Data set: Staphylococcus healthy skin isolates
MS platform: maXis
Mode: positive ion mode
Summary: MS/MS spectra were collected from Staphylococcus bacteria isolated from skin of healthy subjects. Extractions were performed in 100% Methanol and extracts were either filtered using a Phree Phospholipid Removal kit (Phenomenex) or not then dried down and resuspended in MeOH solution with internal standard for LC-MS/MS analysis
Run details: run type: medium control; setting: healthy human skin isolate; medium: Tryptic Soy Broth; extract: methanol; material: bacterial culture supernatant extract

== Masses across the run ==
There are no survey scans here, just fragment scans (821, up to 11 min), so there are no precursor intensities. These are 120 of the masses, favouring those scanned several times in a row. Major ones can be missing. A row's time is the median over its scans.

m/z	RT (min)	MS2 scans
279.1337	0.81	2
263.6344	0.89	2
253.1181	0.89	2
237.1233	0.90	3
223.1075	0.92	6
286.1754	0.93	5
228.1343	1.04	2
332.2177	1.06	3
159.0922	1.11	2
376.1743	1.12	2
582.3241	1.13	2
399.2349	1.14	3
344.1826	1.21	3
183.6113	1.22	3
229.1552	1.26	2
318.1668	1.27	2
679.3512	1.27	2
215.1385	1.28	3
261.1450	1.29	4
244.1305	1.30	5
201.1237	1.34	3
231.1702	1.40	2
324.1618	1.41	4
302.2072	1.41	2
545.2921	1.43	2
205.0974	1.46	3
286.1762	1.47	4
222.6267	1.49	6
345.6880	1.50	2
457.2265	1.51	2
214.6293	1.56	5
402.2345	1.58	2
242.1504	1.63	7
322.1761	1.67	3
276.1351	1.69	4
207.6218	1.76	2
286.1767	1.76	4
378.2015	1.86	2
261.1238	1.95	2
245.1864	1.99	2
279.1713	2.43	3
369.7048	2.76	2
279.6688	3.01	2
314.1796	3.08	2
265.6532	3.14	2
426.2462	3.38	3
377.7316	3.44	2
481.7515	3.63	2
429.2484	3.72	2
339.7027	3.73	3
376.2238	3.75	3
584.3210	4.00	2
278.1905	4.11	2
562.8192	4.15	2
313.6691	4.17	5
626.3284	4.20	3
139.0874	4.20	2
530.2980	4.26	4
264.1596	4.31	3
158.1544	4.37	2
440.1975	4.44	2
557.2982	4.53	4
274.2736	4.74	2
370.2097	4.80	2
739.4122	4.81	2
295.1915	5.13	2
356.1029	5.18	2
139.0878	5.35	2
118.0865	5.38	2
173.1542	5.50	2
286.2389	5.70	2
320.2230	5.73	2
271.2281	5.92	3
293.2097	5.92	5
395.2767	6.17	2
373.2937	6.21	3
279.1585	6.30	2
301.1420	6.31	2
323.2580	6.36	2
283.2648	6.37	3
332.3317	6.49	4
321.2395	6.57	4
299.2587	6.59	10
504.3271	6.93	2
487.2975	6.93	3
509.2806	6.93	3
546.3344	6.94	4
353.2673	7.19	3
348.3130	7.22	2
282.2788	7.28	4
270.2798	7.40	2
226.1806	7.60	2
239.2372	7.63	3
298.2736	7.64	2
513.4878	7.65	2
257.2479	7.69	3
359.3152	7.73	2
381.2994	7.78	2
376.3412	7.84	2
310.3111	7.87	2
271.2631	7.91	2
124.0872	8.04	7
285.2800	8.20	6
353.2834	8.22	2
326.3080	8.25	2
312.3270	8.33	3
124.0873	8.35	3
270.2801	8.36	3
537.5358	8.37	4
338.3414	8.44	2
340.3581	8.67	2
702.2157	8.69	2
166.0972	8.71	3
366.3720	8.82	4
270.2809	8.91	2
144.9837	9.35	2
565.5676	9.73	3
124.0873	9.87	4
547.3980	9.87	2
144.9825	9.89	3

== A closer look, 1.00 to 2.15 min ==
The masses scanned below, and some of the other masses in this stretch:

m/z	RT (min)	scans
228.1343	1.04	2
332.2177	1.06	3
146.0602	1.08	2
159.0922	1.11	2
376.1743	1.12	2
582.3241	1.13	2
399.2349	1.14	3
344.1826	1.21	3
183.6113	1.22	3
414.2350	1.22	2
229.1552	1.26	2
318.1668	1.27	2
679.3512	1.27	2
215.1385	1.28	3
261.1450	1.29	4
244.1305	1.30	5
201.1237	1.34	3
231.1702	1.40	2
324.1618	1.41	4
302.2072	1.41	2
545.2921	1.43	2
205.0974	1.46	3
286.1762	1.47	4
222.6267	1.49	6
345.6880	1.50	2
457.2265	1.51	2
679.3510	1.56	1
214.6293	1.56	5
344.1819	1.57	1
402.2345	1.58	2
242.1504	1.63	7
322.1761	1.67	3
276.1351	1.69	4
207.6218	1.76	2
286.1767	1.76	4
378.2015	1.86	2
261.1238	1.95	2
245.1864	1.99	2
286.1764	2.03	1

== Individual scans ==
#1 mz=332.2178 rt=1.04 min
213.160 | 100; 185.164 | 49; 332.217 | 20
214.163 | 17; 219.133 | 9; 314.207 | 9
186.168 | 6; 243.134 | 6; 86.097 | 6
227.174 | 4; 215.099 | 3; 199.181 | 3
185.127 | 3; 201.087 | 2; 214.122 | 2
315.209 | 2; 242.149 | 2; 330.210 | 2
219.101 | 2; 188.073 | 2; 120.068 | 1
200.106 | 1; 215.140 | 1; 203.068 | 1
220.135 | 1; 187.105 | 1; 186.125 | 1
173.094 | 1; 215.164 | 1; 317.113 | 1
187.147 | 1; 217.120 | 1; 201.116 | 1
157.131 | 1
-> C15H30N3O5+; most likely C15H29N3O5 as [M+H]+. No structure assigned.
Assigned peaks:
86.097 = C5H12N+
185.164 = C10H21N2O+
213.160 = C11H21N2O2+
219.133 = C9H19N2O4+
243.134 = C11H19N2O4+ (loss of C4H11NO)
314.207 = C15H28N3O4+ (loss of H2O)
Candidates for C15H29N3O5 [M+H]+, with the chance of each:
Ile-Val-Thr, CCC(C)C(N)C(=O)NC(C(=O)NC(C(=O)O)C(C)O)C(C)C: 0.06
Leu-Val-Thr, CC(C)CC(N)C(=O)NC(C(=O)NC(C(=O)O)C(C)O)C(C)C: 0.06
none of these: 0.88

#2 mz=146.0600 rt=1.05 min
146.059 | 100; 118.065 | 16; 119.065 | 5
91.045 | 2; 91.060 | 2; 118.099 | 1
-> The ion is C9H8NO+.
Assigned peaks:
118.065 = C8H8N+ (loss of CO)
146.059 = precursor

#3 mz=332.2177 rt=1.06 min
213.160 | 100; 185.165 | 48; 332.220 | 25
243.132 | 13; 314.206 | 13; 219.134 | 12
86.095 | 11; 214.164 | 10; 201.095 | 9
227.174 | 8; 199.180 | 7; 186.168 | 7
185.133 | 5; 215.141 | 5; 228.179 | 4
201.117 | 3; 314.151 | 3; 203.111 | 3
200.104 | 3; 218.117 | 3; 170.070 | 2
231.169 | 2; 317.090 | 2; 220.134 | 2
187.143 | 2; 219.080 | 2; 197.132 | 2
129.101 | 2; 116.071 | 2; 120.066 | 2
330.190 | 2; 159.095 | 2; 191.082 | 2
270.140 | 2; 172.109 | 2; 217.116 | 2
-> C15H30N3O5+; most likely C15H29N3O5 as [M+H]+. No structure assigned.
Assigned peaks:
86.095 = C5H12N+
185.133 = C14H17+
185.165 = C10H21N2O+
199.180 = C11H23N2O+
213.160 = C11H21N2O2+
215.141 = C10H19N2O3+
219.134 = C9H19N2O4+
227.174 = C12H23N2O2+
243.132 = C11H19N2O4+ (loss of C4H11NO)
314.206 = C15H28N3O4+ (loss of H2O)
332.220 = precursor
Candidates for C15H29N3O5 [M+H]+, with the chance of each:
Ile-Val-Thr, CCC(C)C(N)C(=O)NC(C(=O)NC(C(=O)O)C(C)O)C(C)C: 0.06
Leu-Val-Thr, CC(C)CC(N)C(=O)NC(C(=O)NC(C(=O)O)C(C)O)C(C)C: 0.06
none of these: 0.88

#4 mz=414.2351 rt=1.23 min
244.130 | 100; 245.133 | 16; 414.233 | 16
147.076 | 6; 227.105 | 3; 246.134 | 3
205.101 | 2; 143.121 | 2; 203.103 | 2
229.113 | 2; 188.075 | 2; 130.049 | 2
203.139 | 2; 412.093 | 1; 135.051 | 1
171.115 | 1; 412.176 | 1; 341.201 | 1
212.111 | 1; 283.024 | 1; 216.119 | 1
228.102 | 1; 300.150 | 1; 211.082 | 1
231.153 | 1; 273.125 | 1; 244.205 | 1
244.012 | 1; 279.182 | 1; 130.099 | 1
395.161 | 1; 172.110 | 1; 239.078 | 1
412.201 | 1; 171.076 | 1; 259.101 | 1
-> C18H32N5O6+; most likely C18H31N5O6 as [M+H]+. No structure assigned. Class: Polypeptides.
Assigned peaks:
147.076 = C5H11N2O3+
244.130 = C10H18N3O4+
414.233 = precursor
Candidates for C18H31N5O6 [M+H]+, with the chance of each:
CC(N)C(=O)NC(C(=O)N1CCCC1C(=O)NC(CCC(N)=O)C(=O)O)C(C)C (in silico): 0.06
CCC(C)C(NC(=O)CN)C(=O)N1CCCC1C(=O)NC(CCC(N)=O)C(=O)O (in silico): 0.06
CC(C)CC(NC(=O)CN)C(=O)N1CCCC1C(=O)NC(CCC(N)=O)C(=O)O (in silico): 0.04
none of these: 0.84

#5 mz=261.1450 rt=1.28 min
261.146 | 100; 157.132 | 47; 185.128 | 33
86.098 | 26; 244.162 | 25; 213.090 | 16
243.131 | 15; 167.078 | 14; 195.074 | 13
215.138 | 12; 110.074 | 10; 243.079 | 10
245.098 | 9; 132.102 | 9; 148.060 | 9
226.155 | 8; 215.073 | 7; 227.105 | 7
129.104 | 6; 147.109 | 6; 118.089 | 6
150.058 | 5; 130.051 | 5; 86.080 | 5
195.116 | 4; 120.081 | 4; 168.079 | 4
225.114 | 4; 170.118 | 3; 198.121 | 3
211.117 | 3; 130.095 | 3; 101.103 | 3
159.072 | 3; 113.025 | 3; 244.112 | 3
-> C11H21N2O5+; most likely C11H20N2O5 as [M+H]+. No structure assigned. Class: Carboxylic acids and derivatives.
Assigned peaks:
86.098 = C5H12N+
113.025 = C5H5O3+
120.081 = C8H10N+
129.104 = C6H13N2O+
130.051 = C5H8NO3+
132.102 = C6H14NO2+
148.060 = C5H10NO4+
157.132 = C8H17N2O+
170.118 = C9H16NO2+ (loss of C2H5NO3)
185.128 = C9H17N2O2+ (loss of C2H4O3)
195.074 = C9H11N2O3+
215.138 = C10H19N2O3+ (loss of CH2O2)
243.131 = C11H19N2O4+ (loss of H2O)
261.146 = precursor

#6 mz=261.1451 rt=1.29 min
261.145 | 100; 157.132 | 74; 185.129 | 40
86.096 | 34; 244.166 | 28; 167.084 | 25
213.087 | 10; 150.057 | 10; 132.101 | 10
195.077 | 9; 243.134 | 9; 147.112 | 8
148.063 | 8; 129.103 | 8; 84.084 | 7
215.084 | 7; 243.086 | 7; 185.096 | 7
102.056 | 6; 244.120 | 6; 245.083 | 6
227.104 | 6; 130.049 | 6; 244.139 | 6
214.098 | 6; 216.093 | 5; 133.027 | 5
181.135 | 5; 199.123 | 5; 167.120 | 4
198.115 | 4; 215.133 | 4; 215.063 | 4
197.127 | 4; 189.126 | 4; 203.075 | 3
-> C11H21N2O5+; most likely C11H20N2O5 as [M+H]+. No structure assigned. Class: Carboxylic acids and derivatives.
Assigned peaks:
86.096 = C5H12N+
102.056 = C4H8NO2+
129.103 = C6H13N2O+
130.049 = C5H8NO3+
132.101 = C6H14NO2+
133.027 = C8H5O2+
147.112 = C6H15N2O2+
157.132 = C8H17N2O+
167.120 = C9H15N2O+ (loss of C2H6O4)
181.135 = C10H17N2O+ (loss of CH4O4)
185.129 = C9H17N2O2+ (loss of C2H4O3)
195.077 = C9H11N2O3+
197.127 = C10H17N2O2+ (loss of CH2O2 + H2O)
213.087 = C9H13N2O4+
227.104 = C10H15N2O4+
243.134 = C11H19N2O4+ (loss of H2O)
244.120 = C11H18NO5+ (loss of NH3)
261.145 = precursor

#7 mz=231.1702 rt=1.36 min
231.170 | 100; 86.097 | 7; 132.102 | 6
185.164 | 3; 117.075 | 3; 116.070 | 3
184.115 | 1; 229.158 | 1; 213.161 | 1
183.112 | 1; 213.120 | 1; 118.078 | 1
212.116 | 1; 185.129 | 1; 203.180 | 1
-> C11H23N2O3+; most likely C11H22N2O3 as [M+H]+. No structure assigned. Class: Carboxylic acids and derivatives.
Assigned peaks:
86.097 = C5H12N+
116.070 = C5H10NO2+
132.102 = C6H14NO2+ (loss of C5H9NO)
183.112 = C9H15N2O2+
185.129 = C9H17N2O2+ (loss of C2H6O)
185.164 = C10H21N2O+ (loss of CH2O2)
213.161 = C11H21N2O2+ (loss of H2O)
231.170 = precursor
Candidates for C11H22N2O3 [M+H]+, with the chance of each:
Valylleucine, CC(C)CC(NC(=O)C(N)C(C)C)C(=O)O: 0.07
ValylIsoleucine, CCC(C)C(NC(=O)C(N)C(C)C)C(=O)O: 0.07
Leucylvaline, CC(C)CC(N)C(=O)NC(C(=O)O)C(C)C: 0.05
CCCCNCC(=O)NC(C(=O)O)C(C)C: 0.03
2-(5-aminopentanoylamino)-4-methylpentanoic acid, CC(C)CC(NC(=O)CCCCN)C(=O)O: 0.03
none of these: 0.75

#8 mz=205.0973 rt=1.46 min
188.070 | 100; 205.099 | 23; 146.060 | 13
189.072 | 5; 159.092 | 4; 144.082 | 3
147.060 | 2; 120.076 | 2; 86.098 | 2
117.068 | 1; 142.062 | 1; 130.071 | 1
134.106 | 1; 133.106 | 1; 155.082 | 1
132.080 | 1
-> [M+H]+, C11H12N2O2, c12ccccc1[nH]cc2CC(N)C(=O)O, Tryptophan [level 2] The isomer O=C(O)CNCc1c[nH]c2ccccc12 fits about as well. Class: Organoheterocyclic compounds > Indoles and derivatives.
Assigned peaks:
132.080 = C9H10N+ (loss of C2H3NO2)
144.082 = C10H10N+ (loss of CH3NO2)
146.060 = C9H8NO+ (loss of C2H5NO)
159.092 = C10H11N2+ (loss of CH2O2)
188.070 = C11H10NO2+ (loss of NH3)
205.099 = precursor

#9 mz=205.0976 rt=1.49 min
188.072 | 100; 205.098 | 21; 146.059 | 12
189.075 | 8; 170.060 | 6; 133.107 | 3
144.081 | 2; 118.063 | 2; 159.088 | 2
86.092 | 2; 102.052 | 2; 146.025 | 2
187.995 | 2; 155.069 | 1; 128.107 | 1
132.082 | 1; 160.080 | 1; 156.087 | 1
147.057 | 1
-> Level 2: Tryptophan | C11H12N2O2 | [M+H]+ | C(=O)(O)C(N)Cc1c[nH]c2ccccc12 Ambiguous: O=C(O)CNCc1c[nH]c2ccccc12 fits too. Compound class: Indoles and derivatives.
Assigned peaks:
132.082 = C9H10N+ (loss of C2H3NO2)
144.081 = C10H10N+ (loss of CH3NO2)
146.059 = C9H8NO+ (loss of C2H5NO)
170.060 = C11H8NO+ (loss of H2O + NH3)
188.072 = C11H10NO2+ (loss of NH3)
205.098 = precursor

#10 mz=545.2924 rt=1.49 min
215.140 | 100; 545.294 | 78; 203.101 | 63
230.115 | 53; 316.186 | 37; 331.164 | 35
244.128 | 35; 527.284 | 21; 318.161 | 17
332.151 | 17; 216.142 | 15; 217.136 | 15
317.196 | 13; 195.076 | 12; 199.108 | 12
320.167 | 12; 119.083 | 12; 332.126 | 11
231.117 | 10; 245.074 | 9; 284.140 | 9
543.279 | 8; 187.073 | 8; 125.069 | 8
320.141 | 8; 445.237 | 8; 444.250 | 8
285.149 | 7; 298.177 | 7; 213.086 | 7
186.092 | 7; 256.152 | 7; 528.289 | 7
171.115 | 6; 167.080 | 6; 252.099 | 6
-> C23H41N6O9+; most likely C23H40N6O9 as [M+H]+. No structure assigned.
Assigned peaks:
171.115 = C13H15+
186.092 = C12H12NO+
195.076 = C9H11N2O3+
199.108 = C9H15N2O3+
215.140 = C10H19N2O3+
244.128 = C10H18N3O4+
318.161 = C8H24N5O8+
331.164 = C13H23N4O6+
527.284 = C23H39N6O8+ (loss of H2O)
545.294 = precursor
Candidates for C23H40N6O9 [M+H]+, with the chance of each:
CC(C)C(NC(=O)C1CCCN1C(=O)C(NC(=O)C(CCC(N)=O)NC(=O)C(N)C(C)O)C(C)O)C(=O)O (in silico): 0.11
CCC(C)C(N)C(=O)NC(C(=O)NC(C(=O)NC(CC(N)=O)C(=O)N1CCCC1C(=O)O)C(C)O)C(C)O: 0.09
none of these: 0.80

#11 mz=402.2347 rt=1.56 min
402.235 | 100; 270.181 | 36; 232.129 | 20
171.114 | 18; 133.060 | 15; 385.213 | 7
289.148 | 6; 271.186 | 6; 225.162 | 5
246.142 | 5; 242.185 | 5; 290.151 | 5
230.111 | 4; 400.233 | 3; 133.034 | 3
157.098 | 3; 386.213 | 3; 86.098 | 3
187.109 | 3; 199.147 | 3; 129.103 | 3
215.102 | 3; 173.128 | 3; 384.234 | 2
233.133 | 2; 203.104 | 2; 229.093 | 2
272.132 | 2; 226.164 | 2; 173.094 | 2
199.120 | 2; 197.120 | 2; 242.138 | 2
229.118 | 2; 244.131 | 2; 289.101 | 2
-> C17H32N5O6+; most likely C17H31N5O6 as [M+H]+. No structure assigned. Class: Polypeptides.
Assigned peaks:
86.098 = C5H12N+
129.103 = C6H13N2O+
133.060 = C4H9N2O3+
157.098 = C7H13N2O2+
171.114 = C8H15N2O2+
173.128 = C8H17N2O2+
215.102 = C9H15N2O4+
225.162 = C12H21N2O2+
229.093 = C8H13N4O4+
229.118 = C10H17N2O4+
232.129 = C9H18N3O4+
242.138 = C12H20NO4+
242.185 = C12H24N3O2+
246.142 = C10H20N3O4+
270.181 = C13H24N3O3+
272.132 = C10H18N5O4+
289.148 = C11H21N4O5+
290.151 = C15H20N3O3+
402.235 = precursor
Candidates for C17H31N5O6 [M+H]+, with the chance of each:
CCC(C)C(N)C(=O)NCC(=O)NC(C(=O)NC(CC(N)=O)C(=O)O)C(C)C (in silico): 0.07
CC(C)CC(N)C(=O)NCC(=O)NC(C(=O)NC(CC(N)=O)C(=O)O)C(C)C (in silico): 0.05
none of these: 0.88

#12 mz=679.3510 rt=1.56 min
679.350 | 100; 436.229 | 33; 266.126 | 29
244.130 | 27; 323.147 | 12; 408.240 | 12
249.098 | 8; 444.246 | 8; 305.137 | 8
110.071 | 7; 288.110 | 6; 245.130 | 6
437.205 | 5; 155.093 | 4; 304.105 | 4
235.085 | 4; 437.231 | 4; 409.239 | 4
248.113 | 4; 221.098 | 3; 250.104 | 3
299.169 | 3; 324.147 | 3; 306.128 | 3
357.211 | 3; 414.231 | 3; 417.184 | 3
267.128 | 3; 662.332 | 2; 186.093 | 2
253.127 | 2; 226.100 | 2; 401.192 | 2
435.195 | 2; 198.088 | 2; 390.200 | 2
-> C29H47N10O9+; most likely C29H46N10O9 as [M+H]+. No structure assigned. Class: Polypeptides.
Assigned peaks:
110.071 = C5H8N3+
155.093 = C6H11N4O+
198.088 = C8H12N3O3+
235.085 = C15H11N2O+
662.332 = C29H44N9O9+ (loss of NH3)
679.350 = precursor
Candidates for C29H46N10O9 [M+H]+, with the chance of each:
CC(C)CC(NC(=O)CNC(=O)C(CCC(N)=O)NC(=O)C(N)Cc1cnc[nH]1)C(=O)N1CCCC1C(=O)NC(CCC(N)=O)C(=O)O: 0.46
CCC(C)C(NC(=O)CNC(=O)C(CCC(N)=O)NC(=O)C(N)Cc1cnc[nH]1)C(=O)N1CCCC1C(=O)NC(CCC(N)=O)C(=O)O (in silico): 0.05
none of these: 0.49

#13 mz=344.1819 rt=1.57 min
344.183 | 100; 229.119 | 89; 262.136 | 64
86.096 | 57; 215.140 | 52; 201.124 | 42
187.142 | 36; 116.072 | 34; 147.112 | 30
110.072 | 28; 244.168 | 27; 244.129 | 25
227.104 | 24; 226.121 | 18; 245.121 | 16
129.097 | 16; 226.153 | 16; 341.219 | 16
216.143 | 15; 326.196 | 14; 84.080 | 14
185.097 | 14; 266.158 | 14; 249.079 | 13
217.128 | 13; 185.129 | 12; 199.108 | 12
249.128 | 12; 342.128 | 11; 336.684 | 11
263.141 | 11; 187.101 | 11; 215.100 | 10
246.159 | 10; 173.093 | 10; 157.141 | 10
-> C15H26N3O6+; most likely C15H25N3O6 as [M+H]+. No structure assigned. A better scan would help confirm this.
Assigned peaks:
84.080 = C5H10N+
86.096 = C5H12N+
110.072 = C5H8N3+
116.072 = C5H10NO2+
147.112 = C6H15N2O2+
173.093 = C7H13N2O3+
185.097 = C13H13O+
185.129 = C9H17N2O2+
187.142 = C9H19N2O2+
199.108 = C9H15N2O3+
201.124 = C9H17N2O3+
215.100 = C9H15N2O4+
215.140 = C10H19N2O3+
226.121 = C10H16N3O3+
226.153 = C11H20N3O2+
227.104 = C10H15N2O4+
229.119 = C10H17N2O4+
244.129 = C10H18N3O4+
244.168 = C11H22N3O3+
246.159 = C14H20N3O+
266.158 = C11H24NO6+ (loss of C4H2N2)
344.183 = precursor

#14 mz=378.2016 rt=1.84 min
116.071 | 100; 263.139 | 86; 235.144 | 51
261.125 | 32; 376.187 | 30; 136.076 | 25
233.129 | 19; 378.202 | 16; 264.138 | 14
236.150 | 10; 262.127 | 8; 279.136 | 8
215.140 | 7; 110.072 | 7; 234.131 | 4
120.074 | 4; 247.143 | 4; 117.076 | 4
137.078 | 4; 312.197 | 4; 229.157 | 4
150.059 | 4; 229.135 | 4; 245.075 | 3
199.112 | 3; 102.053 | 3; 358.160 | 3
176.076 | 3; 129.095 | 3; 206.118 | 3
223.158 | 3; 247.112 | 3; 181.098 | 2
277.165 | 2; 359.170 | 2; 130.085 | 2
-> Tentatively Tyr-Val-Pro, CC(C)C(NC(=O)C(N)Cc1ccc(O)cc1)C(=O)N1CCCC1C(=O)O or a related isomer (C19H27N3O5, [M+H]+). Class: Carboxylic acids and derivatives.
Assigned peaks:
110.072 = C5H8N3+
116.071 = C5H10NO2+
136.076 = C8H10NO+
215.140 = C10H19N2O3+
233.129 = C13H17N2O2+
235.144 = C13H19N2O2+
247.143 = C14H19N2O2+
261.125 = C14H17N2O3+
263.139 = C14H19N2O3+
264.138 = C18H18NO+
378.202 = precursor

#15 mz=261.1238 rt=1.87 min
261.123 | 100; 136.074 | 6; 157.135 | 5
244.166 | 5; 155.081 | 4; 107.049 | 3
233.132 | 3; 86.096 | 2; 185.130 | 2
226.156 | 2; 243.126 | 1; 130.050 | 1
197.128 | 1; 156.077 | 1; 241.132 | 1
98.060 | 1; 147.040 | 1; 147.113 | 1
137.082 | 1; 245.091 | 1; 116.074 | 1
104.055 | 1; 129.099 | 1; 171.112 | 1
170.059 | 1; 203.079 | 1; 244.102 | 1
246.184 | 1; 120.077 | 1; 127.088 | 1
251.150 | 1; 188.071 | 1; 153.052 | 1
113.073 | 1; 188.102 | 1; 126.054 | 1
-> Likely cyclo(tyrosyl-prolyl), O=C1NC(Cc2ccc(O)cc2)C(=O)N2CCCC12 or a close isomer (C14H16N2O3, [M+H]+).

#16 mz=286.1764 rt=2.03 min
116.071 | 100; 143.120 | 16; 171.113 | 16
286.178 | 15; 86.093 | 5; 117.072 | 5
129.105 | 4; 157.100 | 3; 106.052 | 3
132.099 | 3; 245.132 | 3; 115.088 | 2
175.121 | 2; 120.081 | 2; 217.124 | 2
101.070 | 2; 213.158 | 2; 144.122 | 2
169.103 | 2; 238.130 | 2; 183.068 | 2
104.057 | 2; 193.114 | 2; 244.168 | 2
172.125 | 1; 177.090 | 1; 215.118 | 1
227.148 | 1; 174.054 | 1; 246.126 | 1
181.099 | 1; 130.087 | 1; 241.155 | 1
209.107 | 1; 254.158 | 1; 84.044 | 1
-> C13H24N3O4+; most likely C13H23N3O4 as [M+H]+. No structure assigned. Class: Carboxylic acids and derivatives.
Assigned peaks:
116.071 = C5H10NO2+
171.113 = C8H15N2O2+
286.178 = precursor
Candidates for C13H23N3O4 [M+H]+, with the chance of each:
Gly-Leu-Pro, CC(C)CC(NC(=O)CN)C(=O)N1CCCC1C(=O)O: 0.26
Gly-Ile-Pro, CCC(C)C(NC(=O)CN)C(=O)N1CCCC1C(=O)O: 0.11
CC(C)CC(N)C(=O)NCC(=O)N1CCCC1C(=O)O: 0.05
none of these: 0.58

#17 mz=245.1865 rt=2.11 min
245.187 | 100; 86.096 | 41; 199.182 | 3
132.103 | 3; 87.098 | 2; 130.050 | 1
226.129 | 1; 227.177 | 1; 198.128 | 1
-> Likely H-Ile-Leu-OH, CCC(C)C(N)C(=O)NC(CC(C)C)C(=O)O or a close isomer (C12H24N2O3, [M+H]+). Class: Carboxylic acids and derivatives.
Assigned peaks:
86.096 = C5H12N+
132.103 = C6H14NO2+
199.182 = C11H23N2O+ (loss of CH2O2)
245.187 = precursor

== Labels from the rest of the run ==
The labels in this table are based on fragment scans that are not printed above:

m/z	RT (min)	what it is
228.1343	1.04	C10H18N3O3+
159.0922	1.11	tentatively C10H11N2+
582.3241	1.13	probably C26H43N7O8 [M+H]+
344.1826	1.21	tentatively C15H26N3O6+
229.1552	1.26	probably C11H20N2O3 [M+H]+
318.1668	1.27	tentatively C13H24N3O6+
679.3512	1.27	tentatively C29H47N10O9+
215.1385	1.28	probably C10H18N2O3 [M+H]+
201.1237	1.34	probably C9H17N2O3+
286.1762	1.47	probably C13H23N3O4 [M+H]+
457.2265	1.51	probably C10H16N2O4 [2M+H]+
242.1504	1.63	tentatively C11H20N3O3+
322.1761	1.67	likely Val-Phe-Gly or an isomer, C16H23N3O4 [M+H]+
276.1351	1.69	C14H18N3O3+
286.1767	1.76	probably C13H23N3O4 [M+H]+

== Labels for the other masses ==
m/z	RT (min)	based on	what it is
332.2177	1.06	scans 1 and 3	probably C15H29N3O5 [M+H]+
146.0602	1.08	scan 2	C9H8NO+
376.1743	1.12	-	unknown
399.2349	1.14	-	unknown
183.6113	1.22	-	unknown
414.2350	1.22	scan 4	probably C18H31N5O6 [M+H]+
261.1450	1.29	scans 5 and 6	probably C11H20N2O5 [M+H]+
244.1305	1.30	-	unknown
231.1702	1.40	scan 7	probably C11H22N2O3 [M+H]+
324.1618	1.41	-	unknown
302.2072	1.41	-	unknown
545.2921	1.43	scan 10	probably C23H40N6O9 [M+H]+
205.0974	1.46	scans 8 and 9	putatively Tryptophan or an isomer, C11H12N2O2 [M+H]+
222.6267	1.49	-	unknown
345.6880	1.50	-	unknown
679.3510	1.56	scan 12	probably C29H46N10O9 [M+H]+
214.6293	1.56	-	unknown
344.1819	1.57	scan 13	probably C15H25N3O6 [M+H]+
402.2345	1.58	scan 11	probably C17H31N5O6 [M+H]+
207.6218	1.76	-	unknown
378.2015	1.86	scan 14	tentatively Tyr-Val-Pro or an isomer, C19H27N3O5 [M+H]+
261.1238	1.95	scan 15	likely cyclo(tyrosyl-prolyl) or an isomer, C14H16N2O3 [M+H]+
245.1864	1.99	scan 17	likely H-Ile-Leu-OH or an isomer, C12H24N2O3 [M+H]+
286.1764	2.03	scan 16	probably C13H23N3O4 [M+H]+